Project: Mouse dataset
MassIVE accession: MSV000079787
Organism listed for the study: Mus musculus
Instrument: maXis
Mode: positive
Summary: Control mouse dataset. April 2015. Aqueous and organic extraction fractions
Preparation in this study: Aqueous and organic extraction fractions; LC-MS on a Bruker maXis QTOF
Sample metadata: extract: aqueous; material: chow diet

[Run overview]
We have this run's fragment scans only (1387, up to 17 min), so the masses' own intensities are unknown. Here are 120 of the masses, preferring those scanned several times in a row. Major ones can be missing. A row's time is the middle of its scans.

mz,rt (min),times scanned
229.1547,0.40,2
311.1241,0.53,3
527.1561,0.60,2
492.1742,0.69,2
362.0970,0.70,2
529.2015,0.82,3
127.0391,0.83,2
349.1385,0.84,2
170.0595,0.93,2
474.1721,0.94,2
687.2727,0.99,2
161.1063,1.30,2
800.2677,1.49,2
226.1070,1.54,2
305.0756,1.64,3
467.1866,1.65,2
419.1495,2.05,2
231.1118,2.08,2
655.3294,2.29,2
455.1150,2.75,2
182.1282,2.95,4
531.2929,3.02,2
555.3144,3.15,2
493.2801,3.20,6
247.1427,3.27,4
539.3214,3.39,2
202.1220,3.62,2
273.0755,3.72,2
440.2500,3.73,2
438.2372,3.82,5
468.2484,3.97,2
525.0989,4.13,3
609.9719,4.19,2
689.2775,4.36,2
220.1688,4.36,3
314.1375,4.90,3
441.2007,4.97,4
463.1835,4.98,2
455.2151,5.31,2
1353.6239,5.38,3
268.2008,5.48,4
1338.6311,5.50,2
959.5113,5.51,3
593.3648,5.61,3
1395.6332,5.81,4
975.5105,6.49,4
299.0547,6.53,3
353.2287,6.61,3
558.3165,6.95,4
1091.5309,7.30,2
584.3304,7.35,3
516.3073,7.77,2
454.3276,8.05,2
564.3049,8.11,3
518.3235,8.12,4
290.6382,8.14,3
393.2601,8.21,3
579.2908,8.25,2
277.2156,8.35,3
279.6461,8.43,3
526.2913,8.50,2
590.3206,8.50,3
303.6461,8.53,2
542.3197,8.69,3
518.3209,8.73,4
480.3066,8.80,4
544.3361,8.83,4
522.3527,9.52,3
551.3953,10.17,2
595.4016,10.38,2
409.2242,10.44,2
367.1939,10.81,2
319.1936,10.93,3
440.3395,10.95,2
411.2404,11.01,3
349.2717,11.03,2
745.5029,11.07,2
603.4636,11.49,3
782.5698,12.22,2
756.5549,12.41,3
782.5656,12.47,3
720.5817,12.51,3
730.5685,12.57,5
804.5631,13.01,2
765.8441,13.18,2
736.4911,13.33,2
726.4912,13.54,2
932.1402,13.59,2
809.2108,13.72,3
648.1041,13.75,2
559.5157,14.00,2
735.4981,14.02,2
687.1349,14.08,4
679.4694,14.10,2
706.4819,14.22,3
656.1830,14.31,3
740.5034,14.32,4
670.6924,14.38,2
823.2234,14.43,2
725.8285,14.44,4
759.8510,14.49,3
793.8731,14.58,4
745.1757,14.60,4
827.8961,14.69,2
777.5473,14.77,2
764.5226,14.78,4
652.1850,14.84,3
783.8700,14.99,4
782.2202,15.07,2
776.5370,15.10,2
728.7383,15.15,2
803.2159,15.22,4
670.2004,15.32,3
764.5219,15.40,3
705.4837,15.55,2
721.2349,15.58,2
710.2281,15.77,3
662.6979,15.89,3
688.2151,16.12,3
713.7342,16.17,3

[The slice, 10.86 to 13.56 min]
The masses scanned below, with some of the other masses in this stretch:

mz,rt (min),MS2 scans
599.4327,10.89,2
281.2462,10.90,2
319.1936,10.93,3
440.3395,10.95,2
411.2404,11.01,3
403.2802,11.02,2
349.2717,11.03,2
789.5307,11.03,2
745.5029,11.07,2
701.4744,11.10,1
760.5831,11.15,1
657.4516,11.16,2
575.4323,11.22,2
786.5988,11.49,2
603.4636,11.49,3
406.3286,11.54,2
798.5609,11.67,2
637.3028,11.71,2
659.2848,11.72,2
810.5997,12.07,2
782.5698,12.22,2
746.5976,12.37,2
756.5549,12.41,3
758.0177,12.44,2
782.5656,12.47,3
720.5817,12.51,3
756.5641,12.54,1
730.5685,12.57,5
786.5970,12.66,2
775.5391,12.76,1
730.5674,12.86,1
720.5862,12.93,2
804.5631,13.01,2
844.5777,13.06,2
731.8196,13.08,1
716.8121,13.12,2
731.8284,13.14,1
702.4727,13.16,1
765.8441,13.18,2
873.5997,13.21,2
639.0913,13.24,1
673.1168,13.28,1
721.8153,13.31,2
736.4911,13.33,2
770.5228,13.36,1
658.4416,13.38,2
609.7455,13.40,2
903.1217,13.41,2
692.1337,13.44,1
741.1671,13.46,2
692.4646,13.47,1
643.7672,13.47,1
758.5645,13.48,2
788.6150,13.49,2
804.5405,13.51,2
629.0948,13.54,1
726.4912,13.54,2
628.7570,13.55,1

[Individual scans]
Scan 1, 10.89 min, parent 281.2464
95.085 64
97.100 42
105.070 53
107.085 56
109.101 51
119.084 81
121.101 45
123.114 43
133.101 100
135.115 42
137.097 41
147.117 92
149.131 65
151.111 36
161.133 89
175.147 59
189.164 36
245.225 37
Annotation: Composition C18H33O2+; not identified further. (p = 1.00).
Assigned peaks:
- 245.225 C18H29+
- 151.111 C10H15O+
- 149.131 C11H17+
- 147.117 C11H15+
- 137.097 C9H13O+
- 133.101 C10H13+
- 121.101 C9H13+
- 109.101 C8H13+
- 107.085 C8H11+
- 105.070 C8H9+
- 95.085 C7H11+

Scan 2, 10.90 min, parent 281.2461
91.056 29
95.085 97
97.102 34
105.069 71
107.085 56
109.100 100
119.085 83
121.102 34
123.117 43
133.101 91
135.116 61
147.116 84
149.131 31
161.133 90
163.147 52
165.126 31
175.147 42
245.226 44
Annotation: Composition C18H33O2+; not identified further. (p = 1.00).
Assigned peaks:
- 245.226 C18H29+
- 165.126 C11H17O+
- 163.147 C12H19+
- 149.131 C11H17+
- 147.116 C11H15+
- 135.116 C10H15+
- 133.101 C10H13+
- 123.117 C9H15+
- 119.085 C9H11+
- 107.085 C8H11+
- 105.069 C8H9+
- 97.102 C7H13+
- 95.085 C7H11+

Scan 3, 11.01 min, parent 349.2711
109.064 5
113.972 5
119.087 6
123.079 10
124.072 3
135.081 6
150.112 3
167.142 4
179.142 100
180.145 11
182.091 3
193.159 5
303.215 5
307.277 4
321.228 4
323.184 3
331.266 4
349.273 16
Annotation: Composition C22H37O3+; not identified further. A better scan would help confirm this. (p = 0.90).
Assigned peaks:
- 349.273 C22H37O3+ precursor
- 193.159 C13H21O+
- 179.142 C12H19O+
- 135.081 C9H11O+
- 123.079 C8H11O+
- 109.064 C7H9O+
Chance of each structure:
- CCCC=Cc1oc(CCCCCCCCCCC(=O)O)c(C)c1C as [M+H]+, p=0.18
- 12,15-Epoxy-13,14-dimethyleicosa-10,12,14-trienoic acid, CCCCCc1oc(C=CCCCCCCCCC(=O)O)c(C)c1C as [M+H]+, p=0.08
- Amphidinin A, C=C(C)CC=CC1OC(C)(CC(=C)C(C)CC(O)CC(O)CO)CC1C as [M+H-H2O]+, p=0.04
- C=C(C)CC=CC1OC(C)(CC(=C)C(C)CC=CC(O)CO)CC1C as [M+H]+ (in silico), p=0.03
- none of these, p=0.67

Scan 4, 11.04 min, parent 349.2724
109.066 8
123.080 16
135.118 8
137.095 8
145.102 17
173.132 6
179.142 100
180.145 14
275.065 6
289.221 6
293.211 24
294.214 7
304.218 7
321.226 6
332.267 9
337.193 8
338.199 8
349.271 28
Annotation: Composition C22H37O3+; not identified further. (p = 0.92).
Assigned peaks:
- 349.271 C22H37O3+ precursor
- 293.211 C18H29O3+
- 179.142 C12H19O+
- 173.132 C13H17+
- 145.102 C11H13+
- 137.095 C9H13O+
- 123.080 C8H11O+
Chance of each structure:
- CCCC=Cc1oc(CCCCCCCCCCC(=O)O)c(C)c1C as [M+H]+, p=0.22
- 12,15-Epoxy-13,14-dimethyleicosa-10,12,14-trienoic acid, CCCCCc1oc(C=CCCCCCCCCC(=O)O)c(C)c1C as [M+H]+, p=0.10
- Amphidinin A, C=C(C)CC=CC1OC(C)(CC(=C)C(C)CC(O)CC(O)CO)CC1C as [M+H-H2O]+, p=0.05
- C=C(C)CC=CC1OC(C)(CC(=C)C(C)CC=CC(O)CO)CC1C as [M+H]+ (in silico), p=0.03
- none of these, p=0.60

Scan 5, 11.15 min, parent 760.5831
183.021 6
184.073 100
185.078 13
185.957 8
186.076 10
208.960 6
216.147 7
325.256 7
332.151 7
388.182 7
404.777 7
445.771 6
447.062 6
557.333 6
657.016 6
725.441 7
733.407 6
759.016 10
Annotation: phosphatidylcholine; PC 34:1; C42H82NO8P; [M+H]+.
Assigned peaks:
- 184.073 C5H15NO4P+
- 183.021 C8H8O3P+

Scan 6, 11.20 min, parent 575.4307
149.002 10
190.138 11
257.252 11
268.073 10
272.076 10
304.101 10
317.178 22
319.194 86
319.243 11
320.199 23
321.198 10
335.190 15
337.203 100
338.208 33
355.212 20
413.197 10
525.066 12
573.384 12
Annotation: Tentative composition C35H59O6+. A better scan would help confirm this. Some main peaks are unassigned, so the spectrum may be mixed.

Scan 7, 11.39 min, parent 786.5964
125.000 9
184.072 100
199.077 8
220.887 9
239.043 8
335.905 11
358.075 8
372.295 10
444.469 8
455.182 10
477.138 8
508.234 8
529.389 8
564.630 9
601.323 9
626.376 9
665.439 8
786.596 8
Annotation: PC 36:2, C44H84NO8P, [M+H]+; phosphatidylcholine by its class-specific fragments.
Assigned peaks:
- 786.596 C44H85NO8P+ precursor
- 184.072 C5H15NO4P+
- 125.000 C2H6O4P+

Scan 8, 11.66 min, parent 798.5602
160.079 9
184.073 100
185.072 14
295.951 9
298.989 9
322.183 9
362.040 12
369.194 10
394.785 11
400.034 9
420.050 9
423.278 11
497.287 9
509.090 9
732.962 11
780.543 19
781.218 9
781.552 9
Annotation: Likely formula C44H80NO9P ([M+H]+, ion C44H81NO9P+). (p = 0.74). Likely class: Glycerophospholipids.
Assigned peaks:
- 497.287 C23H46O9P+
- 184.073 C5H15NO4P+

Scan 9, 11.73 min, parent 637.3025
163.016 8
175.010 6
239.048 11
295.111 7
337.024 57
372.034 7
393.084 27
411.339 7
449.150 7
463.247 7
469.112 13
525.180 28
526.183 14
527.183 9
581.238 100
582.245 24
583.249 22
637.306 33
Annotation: Tentative composition C33H51O8P2+. (p = 0.58).
Assigned peaks:
- 637.306 C33H51O8P2+ precursor
- 581.238 C29H43O8P2+
- 525.180 C25H35O8P2+
- 449.150 C19H31O8P2+
- 393.084 C15H23O8P2+
- 295.111 C22H15O+
- 163.016 C5H8O4P+
Chance of each structure for C33H50O8P2 [M+H]+:
- CC(C)(C)c1ccc(OP2(=O)OCC3(CO2)COP(=O)(Oc2ccc(C(C)(C)C)cc2C(C)(C)C)OC3)c(C(C)(C)C)c1, p=0.47
- none of these, p=0.53

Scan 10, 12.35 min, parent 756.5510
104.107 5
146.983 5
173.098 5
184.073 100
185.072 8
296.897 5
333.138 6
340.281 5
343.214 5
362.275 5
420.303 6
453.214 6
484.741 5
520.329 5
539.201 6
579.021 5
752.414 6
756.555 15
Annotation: Likely formula C42H78NO8P ([M+H]+, ion C42H79NO8P+). (p = 0.81). Likely class: Glycerophospholipids.
Assigned peaks:
- 756.555 C42H79NO8P+ precursor
- 184.073 C5H15NO4P+
- 146.983 C4H4O4P+
- 104.107 C5H14NO+

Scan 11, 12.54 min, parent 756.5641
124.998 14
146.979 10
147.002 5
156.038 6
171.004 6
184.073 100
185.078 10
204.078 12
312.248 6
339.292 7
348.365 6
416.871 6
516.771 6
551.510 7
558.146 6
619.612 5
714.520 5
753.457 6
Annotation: Tentative composition C41H79N3O7P+. (p = 0.58).
Assigned peaks:
- 714.520 C38H73N3O7P+
- 619.612 C40H79N2O2+
- 204.078 C8H15NO3P+
- 184.073 C5H15NO4P+
- 124.998 C4HN2O3+

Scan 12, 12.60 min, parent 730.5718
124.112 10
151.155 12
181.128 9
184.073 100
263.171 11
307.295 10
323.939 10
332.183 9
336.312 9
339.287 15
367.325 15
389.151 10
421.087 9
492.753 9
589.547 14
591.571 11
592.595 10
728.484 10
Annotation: Tentative composition C41H81NO7P+. (p = 0.82). Likely class: Glycerophospholipids.
Assigned peaks:
- 591.571 C39H75O3+
- 339.287 C21H39O3+
- 184.073 C5H15NO4P+
- 124.112 C8H14N+

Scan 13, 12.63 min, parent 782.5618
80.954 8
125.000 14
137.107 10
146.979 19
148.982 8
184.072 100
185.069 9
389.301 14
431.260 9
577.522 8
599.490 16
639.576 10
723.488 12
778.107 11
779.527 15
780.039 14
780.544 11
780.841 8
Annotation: A weak lead: PC 36:4, C44H80NO8P, [M+H]+. A better scan would help confirm this. (p = 0.66).
Assigned peaks:
- 184.072 C5H15NO4P+
- 125.000 C2H6O4P+

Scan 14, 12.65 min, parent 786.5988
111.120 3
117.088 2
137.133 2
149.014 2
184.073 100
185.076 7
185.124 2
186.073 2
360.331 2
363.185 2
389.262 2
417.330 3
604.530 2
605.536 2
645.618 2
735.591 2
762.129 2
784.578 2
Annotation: phosphatidylcholine; PC 36:2; C44H84NO8P; [M+H]+.
Assigned peaks:
- 184.073 C5H15NO4P+

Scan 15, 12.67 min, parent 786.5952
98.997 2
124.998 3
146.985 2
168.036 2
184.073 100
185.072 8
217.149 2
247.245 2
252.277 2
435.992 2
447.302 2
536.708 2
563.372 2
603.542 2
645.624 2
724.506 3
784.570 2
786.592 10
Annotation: Tentative composition C44H85NO8P+. (p = 0.74). Likely class: Glycerophospholipids.
Assigned peaks:
- 786.592 C44H85NO8P+ precursor
- 184.073 C5H15NO4P+

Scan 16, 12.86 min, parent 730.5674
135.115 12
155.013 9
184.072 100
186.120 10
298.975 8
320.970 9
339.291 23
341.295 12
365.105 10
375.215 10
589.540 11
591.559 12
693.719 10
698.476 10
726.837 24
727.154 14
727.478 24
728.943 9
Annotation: Tentative composition C41H81NO7P+. A better scan would help confirm this. (p = 0.66).
Assigned peaks:
- 339.291 C24H37N+•
- 184.072 C5H15NO4P+

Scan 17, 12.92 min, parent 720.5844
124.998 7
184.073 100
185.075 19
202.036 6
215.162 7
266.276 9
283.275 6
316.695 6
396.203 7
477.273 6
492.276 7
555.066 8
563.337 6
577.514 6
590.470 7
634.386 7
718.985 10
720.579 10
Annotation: Lipid: PC O-32:0 (C40H82NO7P, [M+H]+).
Assigned peaks:
- 215.162 C12H23O3+
- 184.073 C5H15NO4P+

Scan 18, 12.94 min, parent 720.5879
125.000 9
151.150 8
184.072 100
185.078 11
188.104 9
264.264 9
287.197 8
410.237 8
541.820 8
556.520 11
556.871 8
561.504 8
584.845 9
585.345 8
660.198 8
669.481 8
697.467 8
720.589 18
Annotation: Lipid: PC O-32:0 (C40H82NO7P, [M+H]+).
Assigned peaks:
- 720.589 C40H83NO7P+ precursor
- 184.072 C5H15NO4P+
- 125.000 C2H6O4P+

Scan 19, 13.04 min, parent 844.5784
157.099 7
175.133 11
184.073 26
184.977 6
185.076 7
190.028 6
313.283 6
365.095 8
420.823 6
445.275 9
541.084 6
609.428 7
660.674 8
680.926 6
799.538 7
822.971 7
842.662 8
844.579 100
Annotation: Precursor ion composition C49H83NO8P+; no structure assigned.
Assigned peaks:
- 844.579 C49H83NO8P+ precursor
- 609.428 C35H62O6P+
- 184.073 C5H15NO4P+
- 175.133 C9H19O3+

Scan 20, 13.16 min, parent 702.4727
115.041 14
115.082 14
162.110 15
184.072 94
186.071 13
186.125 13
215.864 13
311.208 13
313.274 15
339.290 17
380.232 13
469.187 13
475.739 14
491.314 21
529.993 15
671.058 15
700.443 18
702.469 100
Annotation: Tentative composition C37H69NO9P+. A better scan would help confirm this.

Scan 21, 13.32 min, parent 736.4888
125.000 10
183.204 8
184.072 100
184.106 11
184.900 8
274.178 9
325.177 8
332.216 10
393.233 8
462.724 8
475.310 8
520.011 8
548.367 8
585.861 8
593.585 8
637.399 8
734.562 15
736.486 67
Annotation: Tentative composition C41H71NO8P+. (p = 0.80). Likely class: Glycerophospholipids.
Assigned peaks:
- 736.486 C41H71NO8P+ precursor
- 637.399 C39H58O5P+
- 548.367 C28H55NO7P+
- 325.177 C14H30O6P+
- 184.072 C5H15NO4P+
- 125.000 C2H6O4P+

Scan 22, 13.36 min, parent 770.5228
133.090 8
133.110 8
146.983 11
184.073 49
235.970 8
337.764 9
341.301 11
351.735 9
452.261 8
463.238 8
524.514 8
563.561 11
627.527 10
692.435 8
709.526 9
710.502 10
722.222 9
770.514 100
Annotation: Losses from the precursor: C2H4O2 to 710.502. Formula: undetermined. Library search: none.

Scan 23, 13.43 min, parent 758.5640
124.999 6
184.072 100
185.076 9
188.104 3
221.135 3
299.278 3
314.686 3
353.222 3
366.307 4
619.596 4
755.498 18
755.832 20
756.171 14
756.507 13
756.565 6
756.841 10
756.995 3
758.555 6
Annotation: phosphatidylcholine; PC 34:2; C42H80NO8P; [M+H]+.
Assigned peaks:
- 184.072 C5H15NO4P+
- 124.999 C2H6O4P+

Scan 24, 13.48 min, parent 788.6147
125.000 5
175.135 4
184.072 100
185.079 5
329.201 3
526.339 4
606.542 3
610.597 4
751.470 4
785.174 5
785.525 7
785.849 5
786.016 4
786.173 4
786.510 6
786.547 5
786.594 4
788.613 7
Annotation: Fragments are those of a phosphatidylcholine. Mass fits PC 36:1, C44H86NO8P, as [M+H]+. Only the total of carbons and double bonds is known.
Assigned peaks:
- 788.613 C44H87NO8P+ precursor
- 184.072 C5H15NO4P+
- 125.000 C2H6O4P+

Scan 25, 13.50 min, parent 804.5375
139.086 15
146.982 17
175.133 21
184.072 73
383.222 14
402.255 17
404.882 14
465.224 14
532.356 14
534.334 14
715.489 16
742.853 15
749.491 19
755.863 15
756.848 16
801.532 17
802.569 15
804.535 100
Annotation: Tentative composition C42H79NO11P+.

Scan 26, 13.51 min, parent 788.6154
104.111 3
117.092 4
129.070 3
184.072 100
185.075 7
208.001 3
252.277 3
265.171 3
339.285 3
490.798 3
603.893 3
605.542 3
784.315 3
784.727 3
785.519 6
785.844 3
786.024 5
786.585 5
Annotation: PC 36:1, C44H86NO8P, [M+H]+; phosphatidylcholine by its class-specific fragments.
Assigned peaks:
- 184.072 C5H15NO4P+

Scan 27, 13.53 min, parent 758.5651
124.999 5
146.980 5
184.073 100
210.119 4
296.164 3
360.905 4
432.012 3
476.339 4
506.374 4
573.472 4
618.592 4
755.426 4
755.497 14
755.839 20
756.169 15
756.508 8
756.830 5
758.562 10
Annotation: Likely the lipid PC 34:2 (C42H80NO8P, [M+H]+). (p = 0.74).
Assigned peaks:
- 758.562 C42H81NO8P+ precursor
- 184.073 C5H15NO4P+
- 124.999 C2H6O4P+

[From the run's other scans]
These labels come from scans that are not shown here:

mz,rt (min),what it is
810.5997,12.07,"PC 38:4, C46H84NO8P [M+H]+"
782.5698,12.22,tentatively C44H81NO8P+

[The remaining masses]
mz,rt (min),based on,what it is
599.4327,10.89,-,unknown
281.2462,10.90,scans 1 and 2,C18H33O2+
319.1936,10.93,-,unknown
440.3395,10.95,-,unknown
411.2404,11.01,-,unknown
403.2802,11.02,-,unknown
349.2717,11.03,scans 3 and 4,probably C22H37O3+
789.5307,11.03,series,"likely an ethoxylated polymer, in a series 44.026 Da apart in neutral mass"
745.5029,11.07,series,"likely an ethoxylated polymer, in a series 44.026 Da apart in neutral mass"
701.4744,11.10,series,"likely an ethoxylated polymer, in a series 44.026 Da apart in neutral mass"
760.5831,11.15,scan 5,"PC 34:1, C42H82NO8P [M+H]+"
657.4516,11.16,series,"likely an ethoxylated polymer, in a series 44.026 Da apart in neutral mass"
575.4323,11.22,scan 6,tentatively C35H59O6+ (the spectrum may be mixed)
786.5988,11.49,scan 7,"PC 36:2, C44H84NO8P [M+H]+"
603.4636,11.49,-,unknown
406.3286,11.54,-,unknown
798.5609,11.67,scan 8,probably C44H80NO9P [M+H]+
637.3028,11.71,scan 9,tentatively C33H51O8P2+
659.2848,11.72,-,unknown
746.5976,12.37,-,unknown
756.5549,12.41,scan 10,probably C42H78NO8P [M+H]+
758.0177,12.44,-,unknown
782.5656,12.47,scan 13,"tentatively PC 36:4, C44H80NO8P [M+H]+"
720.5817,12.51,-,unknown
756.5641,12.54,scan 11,tentatively C41H79N3O7P+
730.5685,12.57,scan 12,tentatively C41H81NO7P+
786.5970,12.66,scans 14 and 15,"PC 36:2, C44H84NO8P [M+H]+"
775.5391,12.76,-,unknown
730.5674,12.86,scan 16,tentatively C41H81NO7P+
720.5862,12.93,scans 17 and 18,"PC O-32:0, C40H82NO7P [M+H]+"
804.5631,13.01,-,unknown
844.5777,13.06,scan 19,C49H83NO8P+
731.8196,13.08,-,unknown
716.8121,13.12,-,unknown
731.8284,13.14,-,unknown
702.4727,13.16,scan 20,"tentatively C37H69NO9P+, in a PEG-type series, so probably a contaminant"
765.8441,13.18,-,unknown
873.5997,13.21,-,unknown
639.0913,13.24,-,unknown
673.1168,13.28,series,"likely an ethoxylated polymer, in a series 44.026 Da apart in neutral mass"
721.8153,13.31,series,"likely an ethoxylated polymer, in a series 44.026 Da apart in neutral mass"
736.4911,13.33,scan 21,"tentatively C41H71NO8P+, in a PEG-type series, so probably a contaminant"
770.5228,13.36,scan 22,unknown
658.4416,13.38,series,"likely an ethoxylated polymer, in a series 44.026 Da apart in neutral mass"
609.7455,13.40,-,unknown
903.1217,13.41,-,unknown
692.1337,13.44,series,"likely an ethoxylated polymer, in a series 44.026 Da apart in neutral mass"
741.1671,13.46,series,"likely an ethoxylated polymer, in a series 44.026 Da apart in neutral mass"
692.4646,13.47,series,"likely an ethoxylated polymer, in a series 44.026 Da apart in neutral mass"
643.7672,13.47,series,"likely an ethoxylated polymer, in a series 44.026 Da apart in neutral mass"
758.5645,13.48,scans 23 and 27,"PC 34:2, C42H80NO8P [M+H]+"
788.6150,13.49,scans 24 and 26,"PC 36:1, C44H86NO8P [M+H]+"
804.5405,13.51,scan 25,tentatively C42H79NO11P+
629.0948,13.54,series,"likely an ethoxylated polymer, in a series 44.026 Da apart in neutral mass"
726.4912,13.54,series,"likely an ethoxylated polymer, in a series 44.026 Da apart in neutral mass"
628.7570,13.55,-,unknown